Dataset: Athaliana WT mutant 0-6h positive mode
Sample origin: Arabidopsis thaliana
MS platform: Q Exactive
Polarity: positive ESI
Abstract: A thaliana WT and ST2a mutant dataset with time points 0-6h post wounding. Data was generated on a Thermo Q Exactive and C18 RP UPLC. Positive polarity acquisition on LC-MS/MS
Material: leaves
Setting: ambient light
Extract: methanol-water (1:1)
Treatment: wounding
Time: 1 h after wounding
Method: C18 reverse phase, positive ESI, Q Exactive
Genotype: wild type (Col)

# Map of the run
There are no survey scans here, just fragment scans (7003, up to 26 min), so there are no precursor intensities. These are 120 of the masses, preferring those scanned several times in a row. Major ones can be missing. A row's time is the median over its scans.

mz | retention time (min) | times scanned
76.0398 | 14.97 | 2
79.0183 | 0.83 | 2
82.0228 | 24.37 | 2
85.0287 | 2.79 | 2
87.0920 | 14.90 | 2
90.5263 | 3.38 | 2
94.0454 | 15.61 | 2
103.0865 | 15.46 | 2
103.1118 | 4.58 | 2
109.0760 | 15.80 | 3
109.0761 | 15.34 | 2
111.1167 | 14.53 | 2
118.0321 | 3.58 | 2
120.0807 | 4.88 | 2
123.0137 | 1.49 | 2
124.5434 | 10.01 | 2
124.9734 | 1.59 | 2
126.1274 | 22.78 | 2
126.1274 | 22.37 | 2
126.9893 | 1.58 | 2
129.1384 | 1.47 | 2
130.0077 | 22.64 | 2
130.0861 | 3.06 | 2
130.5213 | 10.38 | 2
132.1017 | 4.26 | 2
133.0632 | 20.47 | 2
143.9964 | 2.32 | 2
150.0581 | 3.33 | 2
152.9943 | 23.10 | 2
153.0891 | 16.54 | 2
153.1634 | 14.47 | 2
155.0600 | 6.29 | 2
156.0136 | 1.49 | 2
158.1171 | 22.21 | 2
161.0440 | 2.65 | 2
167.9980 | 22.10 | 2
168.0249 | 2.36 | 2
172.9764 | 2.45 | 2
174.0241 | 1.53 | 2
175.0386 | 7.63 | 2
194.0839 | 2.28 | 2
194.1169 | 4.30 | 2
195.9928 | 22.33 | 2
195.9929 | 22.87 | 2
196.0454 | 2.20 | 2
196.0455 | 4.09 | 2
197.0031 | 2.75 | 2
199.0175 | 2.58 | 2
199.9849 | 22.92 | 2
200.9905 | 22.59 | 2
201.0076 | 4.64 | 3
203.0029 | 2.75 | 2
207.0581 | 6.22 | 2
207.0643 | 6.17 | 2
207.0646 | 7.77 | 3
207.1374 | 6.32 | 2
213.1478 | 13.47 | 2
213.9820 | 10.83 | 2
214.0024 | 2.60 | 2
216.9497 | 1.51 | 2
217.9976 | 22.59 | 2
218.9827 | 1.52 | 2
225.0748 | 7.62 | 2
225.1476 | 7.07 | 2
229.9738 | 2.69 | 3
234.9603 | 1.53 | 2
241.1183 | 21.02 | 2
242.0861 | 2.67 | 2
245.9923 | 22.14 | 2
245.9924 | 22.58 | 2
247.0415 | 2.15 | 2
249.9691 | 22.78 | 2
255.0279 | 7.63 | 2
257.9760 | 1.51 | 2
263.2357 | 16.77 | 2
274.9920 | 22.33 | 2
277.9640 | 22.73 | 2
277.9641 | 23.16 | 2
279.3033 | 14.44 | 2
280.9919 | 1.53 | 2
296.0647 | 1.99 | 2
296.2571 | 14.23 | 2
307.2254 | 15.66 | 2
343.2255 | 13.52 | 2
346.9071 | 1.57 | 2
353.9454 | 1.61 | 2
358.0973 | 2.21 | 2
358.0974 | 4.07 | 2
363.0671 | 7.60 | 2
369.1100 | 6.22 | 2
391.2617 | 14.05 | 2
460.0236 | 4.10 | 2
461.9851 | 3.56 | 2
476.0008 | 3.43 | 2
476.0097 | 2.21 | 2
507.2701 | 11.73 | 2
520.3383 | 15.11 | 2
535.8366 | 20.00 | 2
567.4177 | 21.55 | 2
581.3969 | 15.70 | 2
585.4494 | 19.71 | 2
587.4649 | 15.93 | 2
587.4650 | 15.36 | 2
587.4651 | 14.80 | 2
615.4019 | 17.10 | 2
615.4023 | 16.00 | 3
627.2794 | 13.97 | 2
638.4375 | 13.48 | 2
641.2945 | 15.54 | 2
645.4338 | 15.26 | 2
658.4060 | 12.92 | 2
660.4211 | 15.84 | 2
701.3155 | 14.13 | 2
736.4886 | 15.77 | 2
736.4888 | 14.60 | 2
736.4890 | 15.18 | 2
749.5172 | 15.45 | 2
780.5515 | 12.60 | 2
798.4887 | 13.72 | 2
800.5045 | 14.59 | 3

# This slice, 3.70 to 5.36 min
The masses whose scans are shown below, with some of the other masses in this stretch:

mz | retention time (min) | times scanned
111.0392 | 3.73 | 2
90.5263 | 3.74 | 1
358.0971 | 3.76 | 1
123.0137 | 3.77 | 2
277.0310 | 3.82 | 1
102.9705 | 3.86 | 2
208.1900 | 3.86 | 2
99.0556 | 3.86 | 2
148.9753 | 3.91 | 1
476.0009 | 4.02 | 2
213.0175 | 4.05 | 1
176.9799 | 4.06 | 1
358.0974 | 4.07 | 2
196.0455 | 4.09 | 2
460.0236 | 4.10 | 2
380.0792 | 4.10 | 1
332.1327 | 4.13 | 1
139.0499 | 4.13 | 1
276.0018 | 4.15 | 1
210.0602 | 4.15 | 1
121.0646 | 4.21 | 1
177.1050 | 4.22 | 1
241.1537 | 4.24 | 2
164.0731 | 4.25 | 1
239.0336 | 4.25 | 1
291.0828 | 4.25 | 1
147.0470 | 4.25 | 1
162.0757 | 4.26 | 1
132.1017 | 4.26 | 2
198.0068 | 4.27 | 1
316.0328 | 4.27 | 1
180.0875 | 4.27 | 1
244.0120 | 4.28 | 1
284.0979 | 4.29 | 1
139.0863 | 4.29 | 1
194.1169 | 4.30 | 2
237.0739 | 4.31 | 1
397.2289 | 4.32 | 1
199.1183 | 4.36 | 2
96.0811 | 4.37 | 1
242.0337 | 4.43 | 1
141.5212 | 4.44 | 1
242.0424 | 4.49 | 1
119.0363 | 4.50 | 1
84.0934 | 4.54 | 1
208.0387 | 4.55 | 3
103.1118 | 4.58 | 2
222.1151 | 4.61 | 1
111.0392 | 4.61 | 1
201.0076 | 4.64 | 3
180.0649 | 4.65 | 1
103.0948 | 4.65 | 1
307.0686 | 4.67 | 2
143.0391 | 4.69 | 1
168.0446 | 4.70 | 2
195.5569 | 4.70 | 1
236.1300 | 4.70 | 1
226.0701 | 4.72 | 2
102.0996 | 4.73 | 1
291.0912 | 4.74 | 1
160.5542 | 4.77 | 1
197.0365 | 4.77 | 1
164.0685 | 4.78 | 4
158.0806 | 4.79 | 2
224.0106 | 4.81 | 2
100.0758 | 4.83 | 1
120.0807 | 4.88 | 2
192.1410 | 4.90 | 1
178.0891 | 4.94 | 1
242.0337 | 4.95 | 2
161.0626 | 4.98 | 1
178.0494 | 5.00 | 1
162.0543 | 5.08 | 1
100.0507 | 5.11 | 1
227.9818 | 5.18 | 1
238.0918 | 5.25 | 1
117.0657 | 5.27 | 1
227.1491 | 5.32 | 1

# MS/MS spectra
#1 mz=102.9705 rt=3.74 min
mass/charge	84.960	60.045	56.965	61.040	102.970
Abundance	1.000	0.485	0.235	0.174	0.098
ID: Reads as calcium adduct ion (CaC2H2NNa+).

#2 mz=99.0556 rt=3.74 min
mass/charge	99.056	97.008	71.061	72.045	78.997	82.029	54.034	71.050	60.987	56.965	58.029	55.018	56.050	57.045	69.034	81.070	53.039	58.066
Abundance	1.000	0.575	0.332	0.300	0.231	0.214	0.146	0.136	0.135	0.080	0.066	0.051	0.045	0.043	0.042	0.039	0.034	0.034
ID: Ion C4H7N2O+, likely [M+H]+ of C4H6N2O; structure open.

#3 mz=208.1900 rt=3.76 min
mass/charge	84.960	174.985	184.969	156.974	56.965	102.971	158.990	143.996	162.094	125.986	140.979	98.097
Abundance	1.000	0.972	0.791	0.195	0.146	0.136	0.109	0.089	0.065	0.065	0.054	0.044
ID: Reads as inorganic or metal-containing ion.

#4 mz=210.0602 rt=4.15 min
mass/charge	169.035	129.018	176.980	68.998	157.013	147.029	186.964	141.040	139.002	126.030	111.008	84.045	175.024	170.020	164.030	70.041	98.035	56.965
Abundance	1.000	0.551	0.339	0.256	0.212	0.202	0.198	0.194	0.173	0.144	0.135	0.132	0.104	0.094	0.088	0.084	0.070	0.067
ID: Ion formula C6H12NO7+; adduct and structure open.
Annotated peaks: 175.024 = C6H7O6+; 169.035 = C4H9O7+; 157.013 = C6H5O5+; 147.029 = C5H7O5+; 141.040 = C3H9O6+; 129.018 = C5H5O4+; 111.008 = C5H3O3+; 68.998 = C3HO2+

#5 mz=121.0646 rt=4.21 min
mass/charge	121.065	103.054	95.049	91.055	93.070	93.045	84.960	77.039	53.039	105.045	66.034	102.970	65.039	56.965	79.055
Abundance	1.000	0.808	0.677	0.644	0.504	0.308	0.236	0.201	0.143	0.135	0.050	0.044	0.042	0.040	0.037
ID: Ion formula C8H9O+; adduct and structure open.
Annotated peaks: 121.065 = C8H9O+ precursor; 103.054 = C8H7+; 95.049 = C6H7O+; 93.070 = C7H9+; 91.055 = C7H7+; 79.055 = C6H7+; 77.039 = C6H5+; 65.039 = C5H5+; 53.039 = C4H5+

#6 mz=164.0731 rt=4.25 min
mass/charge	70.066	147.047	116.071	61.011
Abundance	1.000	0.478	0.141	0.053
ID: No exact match. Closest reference: Methionine, CSCCC(N)C(=O)O ([M+H]+ 150.0583), shifted by +14.0157 (+CH2). (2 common, 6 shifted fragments) Formula C6H13NO2S, [M+H]+. Most simply one more CH2 (methylated form or homolog), position undetermined. The link is tentative.
Annotated peaks: 147.047 = C6H11O2S+; 116.071 = C5H10NO2+; 70.066 = C4H8N+; 61.011 = C2H5S+

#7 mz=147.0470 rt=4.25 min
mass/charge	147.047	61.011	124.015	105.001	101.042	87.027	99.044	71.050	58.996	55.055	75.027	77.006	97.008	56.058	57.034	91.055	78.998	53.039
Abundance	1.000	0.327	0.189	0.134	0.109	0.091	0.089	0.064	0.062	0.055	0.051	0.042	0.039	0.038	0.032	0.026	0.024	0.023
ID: Elutes with scan 6, and the two masses fit one molecule, C6H13NO2S, as [M+H]+ there and [M+H-NH3]+ here. The ion is then C6H11O2S+.
Annotated peaks: 147.047 = C6H11O2S+ precursor; 105.001 = C3H5O2S+; 101.042 = C5H9S+; 99.044 = C5H7O2+; 87.027 = C4H7S+; 77.006 = C2H5OS+; 75.027 = C3H7S+; 71.050 = C4H7O+; 61.011 = C2H5S+; 58.996 = C2H3S+; 57.034 = C3H5O+; 55.055 = C4H7+; 53.039 = C4H5+

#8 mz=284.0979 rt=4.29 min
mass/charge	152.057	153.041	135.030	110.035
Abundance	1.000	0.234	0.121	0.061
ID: Ion C10H14N5O5+, likely [M+H]+ of C10H13N5O5; structure open.
Annotated peaks: 153.041 = C5H5N4O2+; 152.057 = C5H6N5O+; 110.035 = C4H4N3O+
Structure candidates for C10H13N5O5 [M+H]+, most likely first: Guanosine, Nc1nc2c(ncn2C2OC(CO)C(O)C2O)c(=O)[nH]1 (37%); not listed (63%)

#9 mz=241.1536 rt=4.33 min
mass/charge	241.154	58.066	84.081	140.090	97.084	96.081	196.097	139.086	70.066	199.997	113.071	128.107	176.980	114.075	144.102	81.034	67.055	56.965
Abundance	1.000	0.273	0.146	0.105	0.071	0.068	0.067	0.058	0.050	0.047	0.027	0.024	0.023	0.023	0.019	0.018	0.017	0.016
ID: Ion formula probably C12H21N2O3+. This scan alone may not settle the call.
Annotated peaks: 241.154 = C12H21N2O3+ precursor; 196.097 = C10H14NO3+; 144.102 = C7H14NO2+; 139.086 = C7H11N2O+; 128.107 = C7H14NO+; 113.071 = C5H9N2O+; 96.081 = C6H10N+; 84.081 = C5H10N+; 81.034 = C5H5O+; 70.066 = C4H8N+; 67.055 = C5H7+; 58.066 = C3H8N+

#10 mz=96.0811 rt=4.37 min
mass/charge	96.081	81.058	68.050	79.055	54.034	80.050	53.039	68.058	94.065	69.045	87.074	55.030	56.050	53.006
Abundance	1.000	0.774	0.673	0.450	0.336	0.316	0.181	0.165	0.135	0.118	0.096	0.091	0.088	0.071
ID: Ion C6H10N+, likely [M+H]+ of C6H9N; structure open.
Annotated peaks: 96.081 = C6H10N+ precursor; 80.050 = C5H6N+; 79.055 = C6H7+; 68.050 = C4H6N+; 56.050 = C3H6N+; 54.034 = C3H4N+; 53.039 = C4H5+
Structure candidates for C6H9N [M+H]+, most likely first: 2,5-Dimethyl-1H-pyrrole, Cc1ccc(C)[nH]1 (16%); not listed (84%)

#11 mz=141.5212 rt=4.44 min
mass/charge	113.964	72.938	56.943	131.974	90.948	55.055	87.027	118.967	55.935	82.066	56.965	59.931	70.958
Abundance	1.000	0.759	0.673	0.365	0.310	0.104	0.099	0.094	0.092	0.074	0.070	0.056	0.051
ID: Reads as inorganic or metal-containing ion.

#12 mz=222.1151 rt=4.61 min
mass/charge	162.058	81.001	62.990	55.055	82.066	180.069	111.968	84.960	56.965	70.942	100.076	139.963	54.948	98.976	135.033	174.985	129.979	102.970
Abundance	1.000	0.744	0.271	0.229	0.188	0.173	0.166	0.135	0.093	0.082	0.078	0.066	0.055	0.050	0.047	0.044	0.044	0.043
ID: Ion formula probably C9H20NO3S+.
Annotated peaks: 180.069 = C6H14NO3S+; 162.058 = C6H12NO2S+; 100.076 = C5H10NO+; 82.066 = C5H8N+; 81.001 = CH5O2S+; 62.990 = CH3OS+; 55.055 = C4H7+

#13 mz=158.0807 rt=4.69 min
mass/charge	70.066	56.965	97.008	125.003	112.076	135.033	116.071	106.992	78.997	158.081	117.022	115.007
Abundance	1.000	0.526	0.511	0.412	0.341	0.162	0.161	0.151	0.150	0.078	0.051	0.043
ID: Likely N-acetylproline, CC(=O)N1CCCC1C(=O)O (C7H11NO3, [M+H]+). Some main peaks are unassigned, so the spectrum may be mixed.

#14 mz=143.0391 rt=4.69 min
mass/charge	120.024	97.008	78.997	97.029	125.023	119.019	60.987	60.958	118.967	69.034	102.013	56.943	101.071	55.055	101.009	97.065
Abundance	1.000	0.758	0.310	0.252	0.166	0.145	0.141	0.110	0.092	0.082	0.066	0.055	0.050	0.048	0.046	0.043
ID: Small ions: 69.034 C4H5O+.

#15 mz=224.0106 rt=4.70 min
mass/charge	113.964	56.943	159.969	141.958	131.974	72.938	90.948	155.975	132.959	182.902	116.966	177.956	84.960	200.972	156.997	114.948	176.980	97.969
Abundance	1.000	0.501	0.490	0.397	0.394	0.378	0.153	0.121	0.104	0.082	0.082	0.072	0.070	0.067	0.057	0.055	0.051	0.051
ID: Reads as inorganic or metal-containing ion.

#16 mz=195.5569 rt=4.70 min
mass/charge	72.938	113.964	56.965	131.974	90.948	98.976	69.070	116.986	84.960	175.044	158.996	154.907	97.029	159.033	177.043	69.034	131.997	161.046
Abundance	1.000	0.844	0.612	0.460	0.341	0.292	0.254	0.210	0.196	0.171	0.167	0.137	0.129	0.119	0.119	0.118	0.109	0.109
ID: Not annotated.

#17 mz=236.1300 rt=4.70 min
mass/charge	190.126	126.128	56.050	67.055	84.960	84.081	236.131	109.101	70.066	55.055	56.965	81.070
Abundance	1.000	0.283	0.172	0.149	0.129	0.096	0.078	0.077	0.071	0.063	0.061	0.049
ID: Likely 2-amino-9-methanesulfinylnonanoic acid, C[S+]([O-])CCCCCCCC(N)C(=O)O or a close isomer (C10H21NO3S, [M+H]+).
Annotated peaks: 236.131 = C10H22NO3S+ precursor; 190.126 = C9H20NOS+; 126.128 = C8H16N+; 109.101 = C8H13+; 84.081 = C5H10N+; 81.070 = C6H9+; 70.066 = C4H8N+; 67.055 = C5H7+; 56.050 = C3H6N+; 55.055 = C4H7+
Structure candidates for C10H21NO3S [M+H]+, most likely first: 2-amino-9-methanesulfinylnonanoic acid, C[S+]([O-])CCCCCCCC(N)C(=O)O (42%); not listed (58%)

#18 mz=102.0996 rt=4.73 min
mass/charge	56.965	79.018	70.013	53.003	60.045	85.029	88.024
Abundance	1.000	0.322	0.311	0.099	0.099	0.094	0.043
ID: No confident match or formula.

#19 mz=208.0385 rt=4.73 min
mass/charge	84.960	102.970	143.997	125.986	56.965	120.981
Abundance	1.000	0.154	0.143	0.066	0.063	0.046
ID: Reads as inorganic or metal-containing ion.

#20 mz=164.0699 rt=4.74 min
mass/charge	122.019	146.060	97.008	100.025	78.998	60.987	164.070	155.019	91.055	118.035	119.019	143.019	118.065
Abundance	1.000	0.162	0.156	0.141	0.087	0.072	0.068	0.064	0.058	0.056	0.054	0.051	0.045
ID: Ion formula probably C9H10NO2+. Some main peaks are unassigned, so the spectrum may be mixed.

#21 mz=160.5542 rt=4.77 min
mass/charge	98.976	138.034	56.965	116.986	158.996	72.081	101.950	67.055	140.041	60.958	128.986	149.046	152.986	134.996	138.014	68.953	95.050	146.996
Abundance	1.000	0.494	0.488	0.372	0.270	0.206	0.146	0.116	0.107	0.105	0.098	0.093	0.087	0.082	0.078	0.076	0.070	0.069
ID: Unassigned.

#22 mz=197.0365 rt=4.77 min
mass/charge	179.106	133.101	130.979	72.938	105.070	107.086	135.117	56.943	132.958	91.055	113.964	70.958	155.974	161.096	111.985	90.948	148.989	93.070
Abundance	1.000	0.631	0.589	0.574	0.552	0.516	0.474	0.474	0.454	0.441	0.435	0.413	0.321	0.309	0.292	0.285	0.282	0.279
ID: Reads as iron adduct ion (FeC7H13N2O+).

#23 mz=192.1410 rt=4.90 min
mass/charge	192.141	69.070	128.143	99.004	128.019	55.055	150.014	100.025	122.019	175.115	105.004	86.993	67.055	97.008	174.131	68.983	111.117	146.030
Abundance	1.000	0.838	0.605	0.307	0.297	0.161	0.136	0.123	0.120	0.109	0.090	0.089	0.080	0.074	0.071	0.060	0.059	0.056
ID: Ion C9H22NOS+, likely [M+H]+ of C9H21NOS; structure open.
Annotated peaks: 192.141 = C9H22NOS+ precursor; 175.115 = C9H19OS+; 174.131 = C9H20NS+; 128.143 = C8H18N+; 111.117 = C8H15+; 69.070 = C5H9+; 67.055 = C5H7+; 55.055 = C4H7+
Structure candidates for C9H21NOS [M+H]+, most likely first: 8-aminooctyl-methyl-oxidosulfanium, C[S+]([O-])CCCCCCCCN (56%); not listed (44%)

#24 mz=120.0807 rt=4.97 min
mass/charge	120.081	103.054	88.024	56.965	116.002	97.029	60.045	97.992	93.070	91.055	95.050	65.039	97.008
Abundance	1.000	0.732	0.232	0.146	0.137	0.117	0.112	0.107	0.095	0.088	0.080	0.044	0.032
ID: Ion formula C8H10N+; adduct and structure open. This scan alone may not settle the call.

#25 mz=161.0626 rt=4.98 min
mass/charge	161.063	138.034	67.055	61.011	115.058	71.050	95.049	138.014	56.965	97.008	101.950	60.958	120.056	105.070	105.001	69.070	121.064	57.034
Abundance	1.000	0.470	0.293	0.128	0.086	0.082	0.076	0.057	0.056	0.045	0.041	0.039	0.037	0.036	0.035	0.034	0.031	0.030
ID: Ion formula probably C7H13O2S+.
Annotated peaks: 161.063 = C7H13O2S+ precursor; 115.058 = C6H11S+; 105.001 = C3H5O2S+; 95.049 = C6H7O+; 71.050 = C4H7O+; 69.070 = C5H9+; 67.055 = C5H7+; 61.011 = C2H5S+; 57.034 = C3H5O+

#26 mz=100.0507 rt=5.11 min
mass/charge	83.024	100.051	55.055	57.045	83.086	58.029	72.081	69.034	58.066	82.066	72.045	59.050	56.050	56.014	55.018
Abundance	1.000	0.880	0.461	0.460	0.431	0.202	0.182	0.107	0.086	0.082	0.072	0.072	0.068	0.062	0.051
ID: Ion formula probably C3H6N3O+.
Annotated peaks: 100.051 = C3H6N3O+ precursor; 83.024 = C3H3N2O+; 58.029 = C2H4NO+; 57.045 = C2H5N2+; 56.014 = C2H2NO+

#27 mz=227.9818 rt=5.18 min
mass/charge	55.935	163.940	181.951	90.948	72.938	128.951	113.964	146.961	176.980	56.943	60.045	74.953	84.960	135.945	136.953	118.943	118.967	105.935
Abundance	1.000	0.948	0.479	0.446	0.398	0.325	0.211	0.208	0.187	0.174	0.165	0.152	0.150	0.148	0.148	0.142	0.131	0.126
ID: Reads as inorganic or metal-containing ion.

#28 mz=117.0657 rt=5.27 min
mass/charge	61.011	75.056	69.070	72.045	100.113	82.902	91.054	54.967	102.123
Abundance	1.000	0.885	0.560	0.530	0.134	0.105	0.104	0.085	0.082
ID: Losses from the precursor: C2H2O to 75.056, CH3NO to 72.045. Small ions: 75.056 C2H7N2O+, 72.045 C3H6NO+.

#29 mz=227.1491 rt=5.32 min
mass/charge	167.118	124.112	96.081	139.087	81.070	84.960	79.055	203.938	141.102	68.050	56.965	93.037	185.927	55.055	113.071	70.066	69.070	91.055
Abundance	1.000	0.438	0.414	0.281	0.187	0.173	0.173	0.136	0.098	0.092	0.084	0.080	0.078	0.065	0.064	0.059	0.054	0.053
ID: Small ions: 124.112 C8H14N+, 113.071 C5H9N2O+, 96.081 C6H10N+, 70.066 C4H8N+, 68.050 C4H6N+. Ranked ion formulas (unconfirmed): C10H19N4O2+ 0.16.

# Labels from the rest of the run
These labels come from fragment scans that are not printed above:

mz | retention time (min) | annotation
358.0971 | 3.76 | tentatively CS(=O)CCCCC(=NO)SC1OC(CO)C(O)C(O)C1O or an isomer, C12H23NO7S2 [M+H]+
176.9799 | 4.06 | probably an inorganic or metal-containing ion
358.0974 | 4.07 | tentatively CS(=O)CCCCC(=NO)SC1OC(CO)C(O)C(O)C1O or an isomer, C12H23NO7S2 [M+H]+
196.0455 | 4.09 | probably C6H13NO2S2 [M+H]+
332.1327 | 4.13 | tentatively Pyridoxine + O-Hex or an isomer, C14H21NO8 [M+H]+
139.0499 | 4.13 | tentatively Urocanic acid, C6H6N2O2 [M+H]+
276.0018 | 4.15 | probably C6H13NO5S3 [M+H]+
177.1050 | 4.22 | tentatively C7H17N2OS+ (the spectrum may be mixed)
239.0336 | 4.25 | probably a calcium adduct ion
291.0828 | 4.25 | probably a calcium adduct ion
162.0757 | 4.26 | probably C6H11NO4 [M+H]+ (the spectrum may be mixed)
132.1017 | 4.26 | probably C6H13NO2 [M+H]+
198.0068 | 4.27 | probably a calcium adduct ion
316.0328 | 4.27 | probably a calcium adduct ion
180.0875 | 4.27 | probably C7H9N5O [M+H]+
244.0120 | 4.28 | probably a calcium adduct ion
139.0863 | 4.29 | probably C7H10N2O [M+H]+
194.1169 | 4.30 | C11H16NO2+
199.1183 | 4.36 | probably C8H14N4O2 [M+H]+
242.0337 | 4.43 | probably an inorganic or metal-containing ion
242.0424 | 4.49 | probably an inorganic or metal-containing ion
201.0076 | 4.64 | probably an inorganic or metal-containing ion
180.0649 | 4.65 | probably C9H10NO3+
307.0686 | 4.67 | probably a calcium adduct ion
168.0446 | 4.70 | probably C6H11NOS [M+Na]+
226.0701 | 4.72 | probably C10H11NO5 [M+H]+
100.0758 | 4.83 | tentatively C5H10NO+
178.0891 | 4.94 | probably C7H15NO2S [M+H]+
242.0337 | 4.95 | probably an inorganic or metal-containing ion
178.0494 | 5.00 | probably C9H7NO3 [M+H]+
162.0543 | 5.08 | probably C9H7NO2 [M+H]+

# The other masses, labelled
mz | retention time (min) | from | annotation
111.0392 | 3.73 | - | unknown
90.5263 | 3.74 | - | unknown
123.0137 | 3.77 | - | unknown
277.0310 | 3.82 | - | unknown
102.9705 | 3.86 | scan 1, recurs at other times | probably a calcium adduct ion (perhaps background, or a peak's tail)
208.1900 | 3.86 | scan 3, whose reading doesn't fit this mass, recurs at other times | unknown (perhaps background, or a peak's tail)
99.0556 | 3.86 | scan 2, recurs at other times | probably C4H6N2O [M+H]+ (perhaps background, or a peak's tail)
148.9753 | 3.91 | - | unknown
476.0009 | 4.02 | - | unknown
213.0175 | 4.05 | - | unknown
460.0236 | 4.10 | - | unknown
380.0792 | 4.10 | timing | probably [M+Na]+ of the molecule that gives 358.0974 (tentatively CS(=O)CCCCC(=NO)SC1OC(CO)C(O)C(O)C1O or an isomer)
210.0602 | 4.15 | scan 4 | C6H12NO7+
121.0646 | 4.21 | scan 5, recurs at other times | C8H9O+ (perhaps background, or a peak's tail)
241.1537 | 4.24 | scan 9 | tentatively C12H21N2O3+
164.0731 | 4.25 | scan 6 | probably C6H13NO2S [M+H]+
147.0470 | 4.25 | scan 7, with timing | probably [M+H-NH3]+ of the molecule that gives 164.0731 (C6H13NO2S)
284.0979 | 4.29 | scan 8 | probably C10H13N5O5 [M+H]+
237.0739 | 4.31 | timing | probably [M+K]+ of the molecule that gives 199.1183 (C8H14N4O2)
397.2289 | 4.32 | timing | probably [2M+H]+ of the molecule that gives 199.1183 (C8H14N4O2)
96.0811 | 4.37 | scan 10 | probably C6H9N [M+H]+
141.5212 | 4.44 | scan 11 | probably an inorganic or metal-containing ion
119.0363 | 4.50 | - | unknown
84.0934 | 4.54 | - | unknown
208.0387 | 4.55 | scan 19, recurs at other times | probably an inorganic or metal-containing ion (perhaps background, or a peak's tail)
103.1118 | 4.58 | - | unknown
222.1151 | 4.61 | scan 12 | tentatively C9H20NO3S+
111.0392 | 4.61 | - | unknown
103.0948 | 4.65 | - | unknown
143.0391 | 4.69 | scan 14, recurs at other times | unknown (perhaps background, or a peak's tail)
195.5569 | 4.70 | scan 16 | unknown
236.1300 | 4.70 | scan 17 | likely 2-amino-9-methanesulfinylnonanoic acid or an isomer, C10H21NO3S [M+H]+
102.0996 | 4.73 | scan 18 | unknown
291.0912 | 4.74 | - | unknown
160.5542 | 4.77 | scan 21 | unknown
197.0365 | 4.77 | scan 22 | probably an iron adduct ion
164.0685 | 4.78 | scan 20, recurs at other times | tentatively C9H10NO2+ (the spectrum may be mixed) (perhaps background, or a peak's tail)
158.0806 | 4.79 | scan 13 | likely N-acetylproline, C7H11NO3 [M+H]+ (the spectrum may be mixed)
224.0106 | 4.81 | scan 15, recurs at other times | probably an inorganic or metal-containing ion (perhaps background, or a peak's tail)
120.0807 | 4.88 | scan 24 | probably C8H10N+
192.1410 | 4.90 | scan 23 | probably C9H21NOS [M+H]+
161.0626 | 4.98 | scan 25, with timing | probably [M+H-NH3]+ of the molecule that gives 178.0891 (C7H15NO2S)
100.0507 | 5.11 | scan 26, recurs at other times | tentatively C3H6N3O+ (perhaps background, or a peak's tail)
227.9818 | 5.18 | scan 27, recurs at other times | probably an inorganic or metal-containing ion (perhaps background, or a peak's tail)
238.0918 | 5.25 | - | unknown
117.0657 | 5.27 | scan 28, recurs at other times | unknown (perhaps background, or a peak's tail)
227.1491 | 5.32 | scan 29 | unknown

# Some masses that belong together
- At 4.07 min, 2 masses probably come from one molecule, tentatively CS(=O)CCCCC(=NO)SC1OC(CO)C(O)C(O)C1O or an isomer (C12H23NO7S2): 358.0974 [M+H]+ and 380.0792 [M+Na]+.
- At 4.25 min, 2 masses probably come from one molecule, C6H13NO2S: 164.0731 [M+H]+ and 147.0470 [M+H-NH3]+.
- At 4.36 min, 3 masses probably come from one molecule, C8H14N4O2: 199.1183 [M+H]+, 237.0739 [M+K]+ and 397.2289 [2M+H]+.
- At 4.94 min, 2 masses probably come from one molecule, C7H15NO2S: 178.0891 [M+H]+ and 161.0626 [M+H-NH3]+.